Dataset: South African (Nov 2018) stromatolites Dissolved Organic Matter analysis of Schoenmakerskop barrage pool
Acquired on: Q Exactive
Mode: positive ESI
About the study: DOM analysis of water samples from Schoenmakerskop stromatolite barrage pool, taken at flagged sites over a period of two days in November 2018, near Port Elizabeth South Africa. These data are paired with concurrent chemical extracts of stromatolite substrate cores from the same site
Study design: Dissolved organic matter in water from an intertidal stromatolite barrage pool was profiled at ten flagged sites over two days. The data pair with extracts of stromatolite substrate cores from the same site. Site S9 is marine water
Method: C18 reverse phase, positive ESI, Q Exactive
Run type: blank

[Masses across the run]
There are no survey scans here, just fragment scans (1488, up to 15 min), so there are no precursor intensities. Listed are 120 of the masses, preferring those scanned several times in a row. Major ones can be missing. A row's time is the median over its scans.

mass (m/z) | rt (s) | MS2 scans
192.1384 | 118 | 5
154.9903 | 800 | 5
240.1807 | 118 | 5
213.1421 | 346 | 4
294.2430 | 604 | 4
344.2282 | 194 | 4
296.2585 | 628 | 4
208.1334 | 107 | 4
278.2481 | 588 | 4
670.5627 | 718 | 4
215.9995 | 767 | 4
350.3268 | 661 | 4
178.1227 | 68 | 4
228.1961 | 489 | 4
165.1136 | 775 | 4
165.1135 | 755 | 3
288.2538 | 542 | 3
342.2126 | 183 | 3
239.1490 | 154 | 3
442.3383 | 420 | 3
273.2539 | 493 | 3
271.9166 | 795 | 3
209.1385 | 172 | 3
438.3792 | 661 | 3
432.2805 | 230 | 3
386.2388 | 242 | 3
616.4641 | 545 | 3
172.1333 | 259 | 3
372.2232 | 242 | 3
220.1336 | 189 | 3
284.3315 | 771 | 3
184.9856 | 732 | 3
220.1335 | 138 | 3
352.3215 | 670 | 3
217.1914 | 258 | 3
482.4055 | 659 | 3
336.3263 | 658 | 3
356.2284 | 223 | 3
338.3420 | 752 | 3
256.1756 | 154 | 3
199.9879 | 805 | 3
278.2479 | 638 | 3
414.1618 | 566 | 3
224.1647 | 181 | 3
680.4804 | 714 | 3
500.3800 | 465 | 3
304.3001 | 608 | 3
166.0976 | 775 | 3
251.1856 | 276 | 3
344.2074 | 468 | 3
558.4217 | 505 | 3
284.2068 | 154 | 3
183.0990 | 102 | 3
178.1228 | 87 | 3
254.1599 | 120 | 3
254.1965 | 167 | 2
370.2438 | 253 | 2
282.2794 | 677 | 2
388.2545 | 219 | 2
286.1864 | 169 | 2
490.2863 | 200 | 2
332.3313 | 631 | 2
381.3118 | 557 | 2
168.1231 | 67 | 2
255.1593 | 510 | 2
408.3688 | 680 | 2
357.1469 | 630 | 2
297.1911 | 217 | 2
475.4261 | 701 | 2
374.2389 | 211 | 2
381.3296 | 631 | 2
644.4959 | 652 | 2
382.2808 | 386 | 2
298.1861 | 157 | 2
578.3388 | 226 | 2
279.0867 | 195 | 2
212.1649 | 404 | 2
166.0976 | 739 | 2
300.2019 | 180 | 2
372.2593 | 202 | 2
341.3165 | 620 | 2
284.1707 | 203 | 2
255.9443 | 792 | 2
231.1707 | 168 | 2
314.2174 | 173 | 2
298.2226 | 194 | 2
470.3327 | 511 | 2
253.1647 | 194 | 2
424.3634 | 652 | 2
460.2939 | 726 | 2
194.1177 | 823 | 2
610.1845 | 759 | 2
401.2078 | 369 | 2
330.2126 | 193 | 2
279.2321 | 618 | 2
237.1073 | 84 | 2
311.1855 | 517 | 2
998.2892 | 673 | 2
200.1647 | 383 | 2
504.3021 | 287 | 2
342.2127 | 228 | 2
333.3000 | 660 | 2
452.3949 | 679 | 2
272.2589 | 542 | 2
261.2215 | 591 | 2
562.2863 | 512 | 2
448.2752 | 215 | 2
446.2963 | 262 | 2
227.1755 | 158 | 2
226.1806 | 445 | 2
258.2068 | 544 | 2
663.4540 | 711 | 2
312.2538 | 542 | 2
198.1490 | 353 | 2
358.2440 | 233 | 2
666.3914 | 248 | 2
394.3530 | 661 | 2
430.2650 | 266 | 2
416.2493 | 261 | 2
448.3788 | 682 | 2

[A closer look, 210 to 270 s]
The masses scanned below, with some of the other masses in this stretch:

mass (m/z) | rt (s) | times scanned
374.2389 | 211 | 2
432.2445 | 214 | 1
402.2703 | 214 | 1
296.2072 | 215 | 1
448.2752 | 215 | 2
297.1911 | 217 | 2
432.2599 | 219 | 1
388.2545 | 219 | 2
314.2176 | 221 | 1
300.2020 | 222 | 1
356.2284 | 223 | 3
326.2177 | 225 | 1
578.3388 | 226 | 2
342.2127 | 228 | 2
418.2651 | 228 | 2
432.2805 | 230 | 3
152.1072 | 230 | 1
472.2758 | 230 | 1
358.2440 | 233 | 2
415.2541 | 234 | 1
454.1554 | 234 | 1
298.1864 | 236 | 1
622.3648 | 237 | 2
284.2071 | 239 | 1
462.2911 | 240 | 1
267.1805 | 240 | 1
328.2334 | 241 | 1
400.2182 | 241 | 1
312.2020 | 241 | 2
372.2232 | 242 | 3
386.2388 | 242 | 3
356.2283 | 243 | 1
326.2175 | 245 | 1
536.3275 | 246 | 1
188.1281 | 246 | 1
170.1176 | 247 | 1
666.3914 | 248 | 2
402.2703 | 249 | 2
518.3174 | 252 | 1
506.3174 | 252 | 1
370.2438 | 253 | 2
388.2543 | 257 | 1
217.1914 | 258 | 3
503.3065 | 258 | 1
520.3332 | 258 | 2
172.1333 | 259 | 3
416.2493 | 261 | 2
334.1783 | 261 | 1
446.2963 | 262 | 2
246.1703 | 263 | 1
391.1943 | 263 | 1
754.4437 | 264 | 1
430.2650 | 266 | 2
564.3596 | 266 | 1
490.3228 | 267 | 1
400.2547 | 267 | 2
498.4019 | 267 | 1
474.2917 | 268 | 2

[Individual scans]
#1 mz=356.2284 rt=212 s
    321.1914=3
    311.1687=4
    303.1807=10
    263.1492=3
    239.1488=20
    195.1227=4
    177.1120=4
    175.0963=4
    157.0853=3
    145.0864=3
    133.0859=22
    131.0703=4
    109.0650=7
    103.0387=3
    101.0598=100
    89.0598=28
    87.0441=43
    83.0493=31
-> Ion C15H34NO8+, likely [M+NH4]+ of C15H30O8; structure open. Confidence 0.98.
Assigned peaks: 303.1807: C15H27O6+ (loss of 2 H2O + NH3); 239.1488: C10H23O6+ (loss of C5H11NO2); 177.1120: C8H17O4+ (loss of C7H17NO4); 175.0963: C8H15O4+; 133.0859: C6H13O3+; 109.0650: C7H9O+; 101.0598: C5H9O2+; 89.0598: C4H9O2+; 87.0441: C4H7O2+; 83.0493: C5H7O+

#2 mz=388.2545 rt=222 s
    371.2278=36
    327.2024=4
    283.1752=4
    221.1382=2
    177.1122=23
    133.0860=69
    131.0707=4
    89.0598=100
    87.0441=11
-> Octaethylene glycol, OCCOCCOCCOCCOCCOCCOCCOCCO; C16H34O9, [M+NH4]+. No standard was run. Confidence 0.91. Class: Organooxygen compounds.
Candidates for C16H34O9 [M+NH4]+, with the chance of each: Octaethylene glycol, OCCOCCOCCOCCOCCOCCOCCOCCO (0.91); other (0.09)
Assigned peaks: 371.2278: C16H35O9+ (loss of NH3); 283.1752: C12H27O7+ (*OCCOCCOCCOCCOCCOCCO); 177.1122: C8H17O4+ (*CCOCCOCCOCCO); 133.0860: C6H13O3+ (*CCOCCOCCO); 89.0598: C4H9O2+ (*CCOCCO); 87.0441: C4H7O2+

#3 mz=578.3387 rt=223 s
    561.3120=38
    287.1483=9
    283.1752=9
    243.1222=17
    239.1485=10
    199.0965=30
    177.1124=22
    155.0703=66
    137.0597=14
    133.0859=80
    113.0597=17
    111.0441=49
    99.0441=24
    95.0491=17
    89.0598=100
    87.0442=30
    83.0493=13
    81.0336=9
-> Ion C24H52NO14+, likely [M+NH4]+ of C24H48O14; structure open. Confidence 0.96. Class: Organooxygen compounds.
Assigned peaks: 561.3120: C24H49O14+ (loss of NH3); 287.1483: C14H23O6+; 283.1752: C12H27O7+; 243.1222: C12H19O5+; 239.1485: C10H23O6+; 199.0965: C10H15O4+; 177.1124: C8H17O4+; 155.0703: C8H11O3+; 137.0597: C8H9O2+; 133.0859: C6H13O3+; 113.0597: C6H9O2+; 111.0441: C6H7O2+; 99.0441: C5H7O2+; 95.0491: C6H7O+; 89.0598: C4H9O2+; 87.0442: C4H7O2+; 83.0493: C5H7O+; 81.0336: C5H5O+

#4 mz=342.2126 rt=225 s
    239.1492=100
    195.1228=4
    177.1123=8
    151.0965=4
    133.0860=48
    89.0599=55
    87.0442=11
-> Ion C14H32NO8+, likely [M+NH4]+ of C14H28O8; structure open. Confidence 0.85.
Candidates for C14H28O8 [M+NH4]+, with the chance of each: COC(=O)CCOCCOCCOCCOCCOCCO (0.05); CC(C)(OCCOCCOCCOCCOCCO)C(=O)O (in silico) (0.04); formylmethyl hexaethylene glycol, O=CCOCCOCCOCCOCCOCCOCCO (0.03); other (0.88)
Assigned peaks: 239.1492: C10H23O6+ (loss of C4H9NO2); 177.1123: C8H17O4+ (loss of C6H15NO4); 151.0965: C6H15O4+ (loss of C8H17NO4); 133.0860: C6H13O3+; 89.0599: C4H9O2+; 87.0442: C4H7O2+

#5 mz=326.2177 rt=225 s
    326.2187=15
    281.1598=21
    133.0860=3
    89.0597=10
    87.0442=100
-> Ion C14H32NO7+, likely [M+NH4]+ of C14H28O7; structure open. Confidence 0.96.
Candidates for C14H28O7 [M+NH4]+, with the chance of each: CCOCCOCCOCCOCCOCCOC(C)=O (0.25); other (0.75)
Assigned peaks: 326.2187: C14H32NO7+ precursor; 281.1598: C12H25O7+ (loss of C2H7N); 89.0597: C4H9O2+; 87.0442: C4H7O2+

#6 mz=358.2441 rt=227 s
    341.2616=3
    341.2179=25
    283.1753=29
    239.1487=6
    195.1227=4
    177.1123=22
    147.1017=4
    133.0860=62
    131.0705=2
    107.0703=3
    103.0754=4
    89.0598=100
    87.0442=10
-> Ion C15H36NO8+, likely [M+NH4]+ of C15H32O8; structure open. Confidence 0.99. Class: Organooxygen compounds.
Assigned peaks: 341.2179: C15H33O8+ (loss of NH3); 283.1753: C12H27O7+ (loss of C3H9NO); 239.1487: C10H23O6+ (loss of C5H13NO2); 195.1227: C8H19O5+ (loss of C7H17NO3); 177.1123: C8H17O4+; 147.1017: C7H15O3+; 133.0860: C6H13O3+; 89.0598: C4H9O2+; 87.0442: C4H7O2+

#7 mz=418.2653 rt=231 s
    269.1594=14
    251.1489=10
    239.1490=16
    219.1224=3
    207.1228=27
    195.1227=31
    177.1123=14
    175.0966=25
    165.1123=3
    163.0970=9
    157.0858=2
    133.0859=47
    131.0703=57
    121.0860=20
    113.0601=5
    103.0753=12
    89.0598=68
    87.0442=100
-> Ion C17H40NO10+, likely [M+NH4]+ of C17H36O10; structure open. Confidence 0.92.
Assigned peaks: 269.1594: C11H25O7+ (loss of C6H15NO3); 239.1490: C10H23O6+ (loss of C7H17NO4); 207.1228: C9H19O5+; 195.1227: C8H19O5+; 177.1123: C8H17O4+; 175.0966: C8H15O4+; 163.0970: C7H15O4+; 133.0859: C6H13O3+; 131.0703: C6H11O3+; 121.0860: C5H13O3+; 113.0601: C6H9O2+; 103.0753: C5H11O2+; 89.0598: C4H9O2+; 87.0442: C4H7O2+

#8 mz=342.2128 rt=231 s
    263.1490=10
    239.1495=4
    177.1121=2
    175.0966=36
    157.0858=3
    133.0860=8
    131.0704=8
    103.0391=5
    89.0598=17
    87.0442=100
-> Ion C14H32NO8+, likely [M+NH4]+ of C14H28O8; structure open. Confidence 0.99.
Candidates for C14H28O8 [M+NH4]+, with the chance of each: formylmethyl hexaethylene glycol, O=CCOCCOCCOCCOCCOCCOCCO (0.20); O=C(O)CCCOCCOCCOCCOCCOCCO (in silico) (0.04); 1,4,7,10,13,16-hexaoxacycloicosane-18,19-diol, OC1COCCOCCOCCOCCOCCOCC1O (0.04); other (0.72)
Assigned peaks: 263.1490: C12H23O6+; 239.1495: C10H23O6+ (loss of C4H9NO2); 175.0966: C8H15O4+; 133.0860: C6H13O3+; 131.0704: C6H11O3+; 103.0391: C4H7O3+; 89.0598: C4H9O2+; 87.0442: C4H7O2+

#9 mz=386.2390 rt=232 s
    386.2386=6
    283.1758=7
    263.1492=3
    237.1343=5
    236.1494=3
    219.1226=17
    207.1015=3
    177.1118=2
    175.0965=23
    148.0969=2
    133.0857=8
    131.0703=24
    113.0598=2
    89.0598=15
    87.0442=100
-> Ion C16H36NO9+, likely [M+NH4]+ of C16H32O9; structure open. Confidence 0.94.
Candidates for C16H32O9 [M+NH4]+, with the chance of each: CC(=O)OCCOCCOCCOCCOCCOCCOCCO (in silico) (0.07); COC(=O)CCOCCOCCOCCOCCOCCOCCO (0.03); other (0.90)
Assigned peaks: 386.2386: C16H36NO9+ precursor; 283.1758: C12H27O7+ (loss of C4H9NO2); 237.1343: C10H21O6+ (loss of C6H15NO3); 175.0965: C8H15O4+; 133.0857: C6H13O3+; 131.0703: C6H11O3+; 89.0598: C4H9O2+; 87.0442: C4H7O2+

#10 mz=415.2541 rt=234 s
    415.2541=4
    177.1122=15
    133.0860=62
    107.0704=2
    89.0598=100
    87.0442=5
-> Formula C18H38O10, ion [M+H]+. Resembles Nonaethylene glycol (OCCOCCOCCOCCOCCOCCOCCOCCOCCO) but not peak for peak; possibly an isomer. Belongs to Organooxygen compounds.
Assigned peaks: 415.2541: C18H39O10+ precursor; 177.1122: C8H17O4+; 133.0860: C6H13O3+; 107.0704: C4H11O3+; 89.0598: C4H9O2+; 87.0442: C4H7O2+

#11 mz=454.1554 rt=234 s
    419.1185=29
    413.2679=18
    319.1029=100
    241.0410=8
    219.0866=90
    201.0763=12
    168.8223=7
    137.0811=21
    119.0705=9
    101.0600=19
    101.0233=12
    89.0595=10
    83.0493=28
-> Precursor ion composition C17H28NO13+; no structure assigned.
Assigned peaks: 419.1185: C17H23O12+ (loss of H2O + NH3); 319.1029: C13H19O9+ (loss of C4H9NO4); 219.0866: C9H15O6+; 201.0763: C9H13O5+; 137.0811: C5H13O4+; 119.0705: C5H11O3+; 101.0600: C5H9O2+; 101.0233: C4H5O3+; 89.0595: C4H9O2+; 83.0493: C5H7O+

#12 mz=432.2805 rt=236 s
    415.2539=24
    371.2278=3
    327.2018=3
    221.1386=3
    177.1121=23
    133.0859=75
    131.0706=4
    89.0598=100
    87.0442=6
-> Appears at about the same time as scan 10, and the two masses fit one molecule, C18H38O10, as [M+H]+ there and [M+NH4]+ here. Likely Nonaethylene glycol, OCCOCCOCCOCCOCCOCCOCCOCCOCCO (C18H38O10, [M+NH4]+). Confidence 0.88. Class: Organooxygen compounds.
Candidates for C18H38O10 [M+NH4]+, with the chance of each: Nonaethylene glycol, OCCOCCOCCOCCOCCOCCOCCOCCOCCO (0.88); other (0.12)
Assigned peaks: 415.2539: C18H39O10+ (loss of NH3); 177.1121: C8H17O4+ (*CCOCCOCCOCCO); 133.0859: C6H13O3+ (*CCOCCOCCO); 89.0598: C4H9O2+ (*CCOCCO); 87.0442: C4H7O2+

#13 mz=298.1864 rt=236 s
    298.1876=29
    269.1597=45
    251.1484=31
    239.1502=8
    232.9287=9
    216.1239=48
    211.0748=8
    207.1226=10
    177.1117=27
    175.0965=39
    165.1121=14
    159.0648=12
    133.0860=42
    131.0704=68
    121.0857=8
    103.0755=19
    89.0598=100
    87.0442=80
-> Ion formula C12H28NO7+; adduct and structure open. Confidence 1.00.
Assigned peaks: 298.1876: C12H28NO7+ precursor; 269.1597: C11H25O7+ (loss of CH3N); 251.1484: C11H23O6+ (loss of CH5NO); 216.1239: C10H18NO4+; 207.1226: C9H19O5+ (loss of C3H9NO2); 177.1117: C8H17O4+ (loss of C4H11NO3); 165.1121: C7H17O4+ (loss of C5H11NO3); 159.0648: C7H11O4+; 133.0860: C6H13O3+ (loss of C6H15NO4); 131.0704: C6H11O3+; 121.0857: C5H13O3+ (loss of C7H15NO4); 103.0755: C5H11O2+ (loss of C7H17NO5); 89.0598: C4H9O2+; 87.0442: C4H7O2+

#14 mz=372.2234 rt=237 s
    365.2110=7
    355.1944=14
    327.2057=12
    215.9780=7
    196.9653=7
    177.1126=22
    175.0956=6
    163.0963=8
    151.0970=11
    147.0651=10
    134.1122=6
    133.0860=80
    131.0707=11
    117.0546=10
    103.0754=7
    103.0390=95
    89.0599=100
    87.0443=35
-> Ion C15H34NO9+, likely [M+NH4]+ of C15H30O9; structure open. Confidence 0.87. Class: Carboxylic acids and derivatives.
Candidates for C15H30O9 [M+NH4]+, with the chance of each: O=C(O)CCOCCOCCOCCOCCOCCOCCO (0.14); COC(=O)COCCOCCOCCOCCOCCOCCO (0.08); O=COCCOCCOCCOCCOCCOCCOCCO (in silico) (0.05); other (0.73)
Assigned peaks: 177.1126: C8H17O4+ (loss of C7H17NO5); 175.0956: C8H15O4+; 163.0963: C7H15O4+; 151.0970: C6H15O4+; 147.0651: C6H11O4+; 133.0860: C6H13O3+; 131.0707: C6H11O3+; 117.0546: C5H9O3+; 103.0754: C5H11O2+; 103.0390: C4H7O3+; 89.0599: C4H9O2+; 87.0443: C4H7O2+

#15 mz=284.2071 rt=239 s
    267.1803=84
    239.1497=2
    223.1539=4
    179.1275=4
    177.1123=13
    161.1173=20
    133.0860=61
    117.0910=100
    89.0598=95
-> [M+NH4]+ of C12H26O6; best candidate, uncertain: 3,6,9,12,15-Pentaoxaheptadecan-1-ol, CCOCCOCCOCCOCCOCCO. Confidence 0.60. Class: Organooxygen compounds.
Candidates for C12H26O6 [M+NH4]+, with the chance of each: 3,6,9,12,15-Pentaoxaheptadecan-1-ol, CCOCCOCCOCCOCCOCCO (0.60); other (0.40)
Assigned peaks: 267.1803: C12H27O6+ (loss of NH3); 223.1539: C10H23O5+ (loss of C2H7NO); 133.0860: C6H13O3+; 117.0910: C6H13O2+; 89.0598: C4H9O2+

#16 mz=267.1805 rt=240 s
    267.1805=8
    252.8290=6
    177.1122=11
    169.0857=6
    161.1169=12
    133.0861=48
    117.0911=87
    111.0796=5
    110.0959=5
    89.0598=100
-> Appears at about the same time as scan 15, and the two masses fit one molecule, C12H26O6, as [M+NH4]+ there and [M+H]+ here. So this ion is probably C12H27O6+.
Assigned peaks: 267.1805: C12H27O6+ precursor; 177.1122: C8H17O4+ (loss of C4H10O2); 169.0857: C9H13O3+; 161.1169: C8H17O3+ (loss of C4H10O3); 133.0861: C6H13O3+ (loss of C6H14O3); 117.0911: C6H13O2+ (loss of C6H14O4); 111.0796: C7H11O+; 89.0598: C4H9O2+ (loss of C8H18O4)

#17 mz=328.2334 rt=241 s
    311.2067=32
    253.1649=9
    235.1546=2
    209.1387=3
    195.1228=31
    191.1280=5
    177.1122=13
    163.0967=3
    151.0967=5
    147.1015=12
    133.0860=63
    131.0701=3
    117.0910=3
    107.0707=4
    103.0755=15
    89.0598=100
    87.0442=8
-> Ion C14H34NO7+, likely [M+NH4]+ of C14H30O7; structure open. Confidence 1.00. Class: Organooxygen compounds.
Candidates for C14H30O7 [M+NH4]+, with the chance of each: OCCCOCCOCCOCCOCCOCCCO (0.10); OCCCOCCCOCCOCCOCCOCCO (in silico) (0.05); CC(O)COC(C)COCCOCCOCCOCCO (in silico) (0.04); other (0.81)
Assigned peaks: 311.2067: C14H31O7+ (loss of NH3); 253.1649: C11H25O6+ (loss of C3H9NO); 195.1228: C8H19O5+ (loss of C6H15NO2); 177.1122: C8H17O4+; 151.0967: C6H15O4+ (loss of C8H19NO3); 147.1015: C7H15O3+; 133.0860: C6H13O3+; 103.0755: C5H11O2+; 89.0598: C4H9O2+; 87.0442: C4H7O2+

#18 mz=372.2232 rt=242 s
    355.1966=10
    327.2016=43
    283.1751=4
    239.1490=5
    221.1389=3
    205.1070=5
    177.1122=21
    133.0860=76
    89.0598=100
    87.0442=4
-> Ion C15H34NO9+, likely [M+NH4]+ of C15H30O9; structure open. Confidence 0.96. Class: Carboxylic acids and derivatives.
Candidates for C15H30O9 [M+NH4]+, with the chance of each: O=C(O)CCOCCOCCOCCOCCOCCOCCO (0.43); COC(=O)COCCOCCOCCOCCOCCOCCO (0.09); other (0.48)
Assigned peaks: 355.1966: C15H31O9+ (loss of NH3); 327.2016: C14H31O8+ (loss of CH3NO); 239.1490: C10H23O6+ (loss of C5H11NO3); 177.1122: C8H17O4+ (loss of C7H17NO5); 133.0860: C6H13O3+; 89.0598: C4H9O2+

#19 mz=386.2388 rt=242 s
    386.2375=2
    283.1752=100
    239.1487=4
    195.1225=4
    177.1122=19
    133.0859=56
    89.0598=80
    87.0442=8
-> Ion C16H36NO9+, likely [M+NH4]+ of C16H32O9; structure open. Confidence 0.94.
Candidates for C16H32O9 [M+NH4]+, with the chance of each: COC(=O)CCOCCOCCOCCOCCOCCOCCO (0.13); other (0.87)
Assigned peaks: 386.2375: C16H36NO9+ precursor; 283.1752: C12H27O7+ (loss of C4H9NO2); 177.1122: C8H17O4+; 133.0859: C6H13O3+; 89.0598: C4H9O2+; 87.0442: C4H7O2+

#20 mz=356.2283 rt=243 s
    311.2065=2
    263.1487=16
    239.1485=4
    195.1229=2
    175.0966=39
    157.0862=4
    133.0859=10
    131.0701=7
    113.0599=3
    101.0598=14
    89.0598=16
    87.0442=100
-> Ion C15H34NO8+, likely [M+NH4]+ of C15H30O8; structure open. Confidence 0.89.
Assigned peaks: 263.1487: C12H23O6+; 239.1485: C10H23O6+ (loss of C5H11NO2); 175.0966: C8H15O4+; 157.0862: C8H13O3+; 133.0859: C6H13O3+; 131.0701: C6H11O3+; 101.0598: C5H9O2+; 89.0598: C4H9O2+; 87.0442: C4H7O2+

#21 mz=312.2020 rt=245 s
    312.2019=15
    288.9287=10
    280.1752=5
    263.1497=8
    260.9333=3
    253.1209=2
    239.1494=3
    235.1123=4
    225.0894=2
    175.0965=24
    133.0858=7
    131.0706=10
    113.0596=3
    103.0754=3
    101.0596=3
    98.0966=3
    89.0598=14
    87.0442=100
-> Ion C13H30NO7+, likely [M+NH4]+ of C13H26O7; structure open. Confidence 0.96. Class: Organooxygen compounds.
Candidates for C13H26O7 [M+NH4]+, with the chance of each: COCCOCCOCCOCCOCCOC(C)=O (0.18); 2-methoxy-1,4,7,10,13,16-hexaoxacyclooctadecane, COC1COCCOCCOCCOCCOCCO1 (0.07); COCCOCCOCCOCCOCCOCC=O (0.03); other (0.72)
Assigned peaks: 312.2019: C13H30NO7+ precursor; 280.1752: C12H26NO6+ (loss of CH4O); 263.1497: C12H23O6+; 133.0858: C6H13O3+ (loss of C7H17NO4); 131.0706: C6H11O3+; 89.0598: C4H9O2+; 87.0442: C4H7O2+

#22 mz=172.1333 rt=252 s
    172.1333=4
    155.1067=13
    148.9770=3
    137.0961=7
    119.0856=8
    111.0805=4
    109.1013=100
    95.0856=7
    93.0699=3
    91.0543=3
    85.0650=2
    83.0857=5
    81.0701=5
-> Ion formula C9H18NO2+; adduct and structure open. Confidence 1.00.
Assigned peaks: 172.1333: C9H18NO2+ precursor; 155.1067: C9H15O2+ (loss of NH3); 137.0961: C9H13O+ (loss of H2O + NH3); 119.0856: C9H11+ (loss of 2 H2O + NH3); 111.0805: C7H11O+ (loss of C2H7NO); 109.1013: C8H13+ (loss of CH5NO2); 95.0856: C7H11+ (loss of C2H7NO2); 83.0857: C6H11+ (loss of C3H7NO2); 81.0701: C6H9+ (loss of C3H9NO2)

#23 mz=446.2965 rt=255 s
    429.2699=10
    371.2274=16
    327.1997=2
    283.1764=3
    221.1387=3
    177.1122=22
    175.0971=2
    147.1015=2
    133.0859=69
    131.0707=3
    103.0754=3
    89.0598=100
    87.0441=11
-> Ion C19H44NO10+, likely [M+NH4]+ of C19H40O10; structure open. Confidence 0.99. Class: Organooxygen compounds.
Candidates for C19H40O10 [M+NH4]+, with the chance of each: CC(O)COCCOCCOCCOCCOCCOCCOCCOCCO (0.27); CC(CO)OCCOCCOCCOCCOCCOCCOCCOCCO (in silico) (0.09); nonaethylene glycol monomethyl ether, COCCOCCOCCOCCOCCOCCOCCOCCOCCO (0.07); OCCCOCCOCCOCCOCCOCCOCCOCCOCCO (in silico) (0.04); other (0.53)
Assigned peaks: 429.2699: C19H41O10+ (loss of NH3); 371.2274: C16H35O9+ (loss of C3H9NO); 177.1122: C8H17O4+; 133.0859: C6H13O3+; 89.0598: C4H9O2+; 87.0441: C4H7O2+

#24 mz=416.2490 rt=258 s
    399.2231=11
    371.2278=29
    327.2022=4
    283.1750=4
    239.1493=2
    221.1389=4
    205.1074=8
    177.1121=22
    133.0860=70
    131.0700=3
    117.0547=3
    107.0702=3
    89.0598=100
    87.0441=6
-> Ion C17H38NO10+, likely [M+NH4]+ of C17H34O10; structure open. Confidence 0.93.
Candidates for C17H34O10 [M+NH4]+, with the chance of each: O=COCCOCCOCCOCCOCCOCCOCCOCCO (in silico) (0.20); other (0.80)
Assigned peaks: 399.2231: C17H35O10+ (loss of NH3); 371.2278: C16H35O9+ (loss of CH3NO); 205.1074: C9H17O5+; 177.1121: C8H17O4+; 133.0860: C6H13O3+; 89.0598: C4H9O2+; 87.0441: C4H7O2+

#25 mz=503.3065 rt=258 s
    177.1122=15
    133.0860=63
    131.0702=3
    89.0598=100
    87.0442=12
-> undecaethylene glycol, C22H46O12, [M+H]+, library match (level 2). SMILES OCCOCCOCCOCCOCCOCCOCCOCCOCCOCCOCCO. (Organic oxygen compounds > Organooxygen compounds).
Assigned peaks: 177.1122: C8H17O4+ (*CCOCCOCCOCCO); 133.0860: C6H13O3+ (*CCOCCOCCO); 131.0702: C6H11O3+; 89.0598: C4H9O2+ (*CCOCCO); 87.0442: C4H7O2+

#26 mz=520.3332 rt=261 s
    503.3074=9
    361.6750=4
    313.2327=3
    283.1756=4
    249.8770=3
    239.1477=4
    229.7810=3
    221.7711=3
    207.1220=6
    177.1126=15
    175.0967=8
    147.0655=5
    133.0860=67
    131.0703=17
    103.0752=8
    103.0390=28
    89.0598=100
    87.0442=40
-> Elutes with scan 25, and the two masses fit one molecule, C22H46O12, as [M+H]+ there and [M+NH4]+ here. Formula C22H46O12, ion [M+NH4]+. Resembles undecaethylene glycol (OCCOCCOCCOCCOCCOCCOCCOCCOCCOCCOCCO) but not peak for peak; possibly an isomer. Belongs to Organic oxygen compounds > Organooxygen compounds.
Assigned peaks: 503.3074: C22H47O12+ (loss of NH3); 177.1126: C8H17O4+; 175.0967: C8H15O4+; 133.0860: C6H13O3+; 131.0703: C6H11O3+; 89.0598: C4H9O2+; 87.0442: C4H7O2+

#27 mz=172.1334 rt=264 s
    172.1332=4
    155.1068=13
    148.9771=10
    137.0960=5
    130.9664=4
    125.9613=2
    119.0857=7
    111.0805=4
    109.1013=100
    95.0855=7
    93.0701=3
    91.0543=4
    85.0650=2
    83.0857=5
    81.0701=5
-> Ion formula C9H18NO2+; adduct and structure open. Confidence 1.00.
Assigned peaks: 172.1332: C9H18NO2+ precursor; 155.1068: C9H15O2+ (loss of NH3); 137.0960: C9H13O+ (loss of H2O + NH3); 119.0857: C9H11+ (loss of 2 H2O + NH3); 109.1013: C8H13+ (loss of CH5NO2); 95.0855: C7H11+ (loss of C2H7NO2); 83.0857: C6H11+ (loss of C3H7NO2); 81.0701: C6H9+ (loss of C3H9NO2)

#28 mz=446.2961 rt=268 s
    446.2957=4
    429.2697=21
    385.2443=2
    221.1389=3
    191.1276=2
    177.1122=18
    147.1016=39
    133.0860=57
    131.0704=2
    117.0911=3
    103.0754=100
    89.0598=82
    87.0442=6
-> Likely nonaethylene glycol monomethyl ether, COCCOCCOCCOCCOCCOCCOCCOCCOCCO (C19H40O10, [M+NH4]+). Confidence 0.73. Class: Organooxygen compounds.
Candidates for C19H40O10 [M+NH4]+, with the chance of each: nonaethylene glycol monomethyl ether, COCCOCCOCCOCCOCCOCCOCCOCCOCCO (0.73); other (0.27)
Assigned peaks: 446.2957: C19H44NO10+ precursor; 429.2697: C19H41O10+ (loss of NH3); 177.1122: C8H17O4+; 147.1016: C7H15O3+ (*CCOCCOCCOC); 133.0860: C6H13O3+; 103.0754: C5H11O2+ (*CCOCCOC); 89.0598: C4H9O2+; 87.0442: C4H7O2+

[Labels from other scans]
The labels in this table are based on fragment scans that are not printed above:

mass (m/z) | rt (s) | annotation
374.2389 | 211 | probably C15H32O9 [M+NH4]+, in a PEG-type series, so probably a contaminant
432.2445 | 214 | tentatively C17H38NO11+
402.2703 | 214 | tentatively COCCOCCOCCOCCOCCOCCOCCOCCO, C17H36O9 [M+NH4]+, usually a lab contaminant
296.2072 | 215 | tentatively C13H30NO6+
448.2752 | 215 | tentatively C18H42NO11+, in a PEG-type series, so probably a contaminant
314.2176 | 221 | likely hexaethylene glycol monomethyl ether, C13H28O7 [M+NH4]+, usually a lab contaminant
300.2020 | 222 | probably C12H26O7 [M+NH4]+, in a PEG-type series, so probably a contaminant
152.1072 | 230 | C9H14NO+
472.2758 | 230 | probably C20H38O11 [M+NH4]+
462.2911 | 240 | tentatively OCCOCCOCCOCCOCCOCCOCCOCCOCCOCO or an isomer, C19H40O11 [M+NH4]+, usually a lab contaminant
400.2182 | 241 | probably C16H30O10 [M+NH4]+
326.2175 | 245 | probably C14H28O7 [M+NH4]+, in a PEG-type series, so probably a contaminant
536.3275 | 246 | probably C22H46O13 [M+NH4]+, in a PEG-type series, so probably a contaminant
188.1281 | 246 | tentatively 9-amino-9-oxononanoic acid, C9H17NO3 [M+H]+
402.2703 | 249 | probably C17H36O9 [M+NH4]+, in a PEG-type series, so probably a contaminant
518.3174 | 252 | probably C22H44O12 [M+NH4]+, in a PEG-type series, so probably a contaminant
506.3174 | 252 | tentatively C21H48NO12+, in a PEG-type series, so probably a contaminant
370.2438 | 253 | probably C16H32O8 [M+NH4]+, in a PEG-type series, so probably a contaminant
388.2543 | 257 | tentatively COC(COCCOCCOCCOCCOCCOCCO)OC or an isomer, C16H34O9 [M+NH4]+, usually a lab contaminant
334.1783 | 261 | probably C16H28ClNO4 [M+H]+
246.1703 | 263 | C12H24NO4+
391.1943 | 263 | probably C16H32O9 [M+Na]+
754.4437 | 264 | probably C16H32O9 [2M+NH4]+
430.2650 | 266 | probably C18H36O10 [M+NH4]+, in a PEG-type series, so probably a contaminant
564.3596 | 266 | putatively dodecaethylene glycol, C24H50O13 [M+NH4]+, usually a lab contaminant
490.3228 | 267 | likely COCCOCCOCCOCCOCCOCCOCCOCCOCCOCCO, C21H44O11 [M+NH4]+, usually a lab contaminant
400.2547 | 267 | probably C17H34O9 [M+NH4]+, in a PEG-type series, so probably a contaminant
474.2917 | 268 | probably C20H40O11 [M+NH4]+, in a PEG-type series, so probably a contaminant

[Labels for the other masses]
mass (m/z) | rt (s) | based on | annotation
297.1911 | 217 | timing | probably [M+H]+ of the molecule that gives 314.2176 (likely hexaethylene glycol monomethyl ether), usually a lab contaminant
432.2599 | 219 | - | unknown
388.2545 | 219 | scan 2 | Octaethylene glycol, C16H34O9 [M+NH4]+, usually a lab contaminant
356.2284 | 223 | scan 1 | probably C15H30O8 [M+NH4]+, in a PEG-type series, so probably a contaminant
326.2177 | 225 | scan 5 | probably C14H28O7 [M+NH4]+, in a PEG-type series, so probably a contaminant
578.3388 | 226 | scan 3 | probably C24H48O14 [M+NH4]+
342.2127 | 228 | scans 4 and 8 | probably C14H28O8 [M+NH4]+, in a PEG-type series, so probably a contaminant
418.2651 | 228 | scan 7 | probably C17H36O10 [M+NH4]+, in a PEG-type series, so probably a contaminant
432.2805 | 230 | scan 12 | likely Nonaethylene glycol, C18H38O10 [M+NH4]+, usually a lab contaminant
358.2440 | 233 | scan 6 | probably C15H32O8 [M+NH4]+, in a PEG-type series, so probably a contaminant
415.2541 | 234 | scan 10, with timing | probably [M+H]+ of the molecule that gives 432.2805 (likely Nonaethylene glycol), usually a lab contaminant
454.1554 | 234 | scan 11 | C17H28NO13+
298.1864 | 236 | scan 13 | C12H28NO7+, in a PEG-type series, so probably a contaminant
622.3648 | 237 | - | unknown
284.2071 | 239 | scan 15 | tentatively 3,6,9,12,15-Pentaoxaheptadecan-1-ol, C12H26O6 [M+NH4]+, usually a lab contaminant
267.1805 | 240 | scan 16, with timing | probably [M+H]+ of the molecule that gives 284.2071 (tentatively 3,6,9,12,15-Pentaoxaheptadecan-1-ol), usually a lab contaminant
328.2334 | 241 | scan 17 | probably C14H30O7 [M+NH4]+
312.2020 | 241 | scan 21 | probably C13H26O7 [M+NH4]+, in a PEG-type series, so probably a contaminant
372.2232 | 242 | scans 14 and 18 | probably C15H30O9 [M+NH4]+, in a PEG-type series, so probably a contaminant
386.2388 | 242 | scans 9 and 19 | probably C16H32O9 [M+NH4]+, in a PEG-type series, so probably a contaminant
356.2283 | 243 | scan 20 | probably C15H30O8 [M+NH4]+, in a PEG-type series, so probably a contaminant
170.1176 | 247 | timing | probably [M+H-H2O]+ of the molecule that gives 188.1281 (tentatively 9-amino-9-oxononanoic acid)
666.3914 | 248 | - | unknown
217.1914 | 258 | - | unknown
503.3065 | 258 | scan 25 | putatively undecaethylene glycol, C22H46O12 [M+H]+, usually a lab contaminant
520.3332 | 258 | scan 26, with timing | probably [M+NH4]+ of the molecule that gives 503.3065 (putatively undecaethylene glycol), usually a lab contaminant
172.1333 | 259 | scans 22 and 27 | C9H18NO2+
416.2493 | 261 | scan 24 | probably C17H34O10 [M+NH4]+, in a PEG-type series, so probably a contaminant
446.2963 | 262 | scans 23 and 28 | likely nonaethylene glycol monomethyl ether, C19H40O10 [M+NH4]+, usually a lab contaminant
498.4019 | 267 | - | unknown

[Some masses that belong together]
- At 221 s, 2 masses probably come from one molecule, likely hexaethylene glycol monomethyl ether (C13H28O7), usually a lab contaminant: 314.2176 [M+NH4]+ and 297.1911 [M+H]+.
- At 230 s, 2 masses probably come from one molecule, likely Nonaethylene glycol (C18H38O10), usually a lab contaminant: 432.2805 [M+NH4]+ and 415.2541 [M+H]+.
- At 239 s, 2 masses probably come from one molecule, tentatively 3,6,9,12,15-Pentaoxaheptadecan-1-ol (C12H26O6), usually a lab contaminant: 284.2071 [M+NH4]+ and 267.1805 [M+H]+.
- At 246 s, 2 masses probably come from one molecule, tentatively 9-amino-9-oxononanoic acid (C9H17NO3): 188.1281 [M+H]+ and 170.1176 [M+H-H2O]+.
- At 258 s, 2 masses probably come from one molecule, putatively undecaethylene glycol (C22H46O12), usually a lab contaminant: 503.3065 [M+H]+ and 520.3332 [M+NH4]+.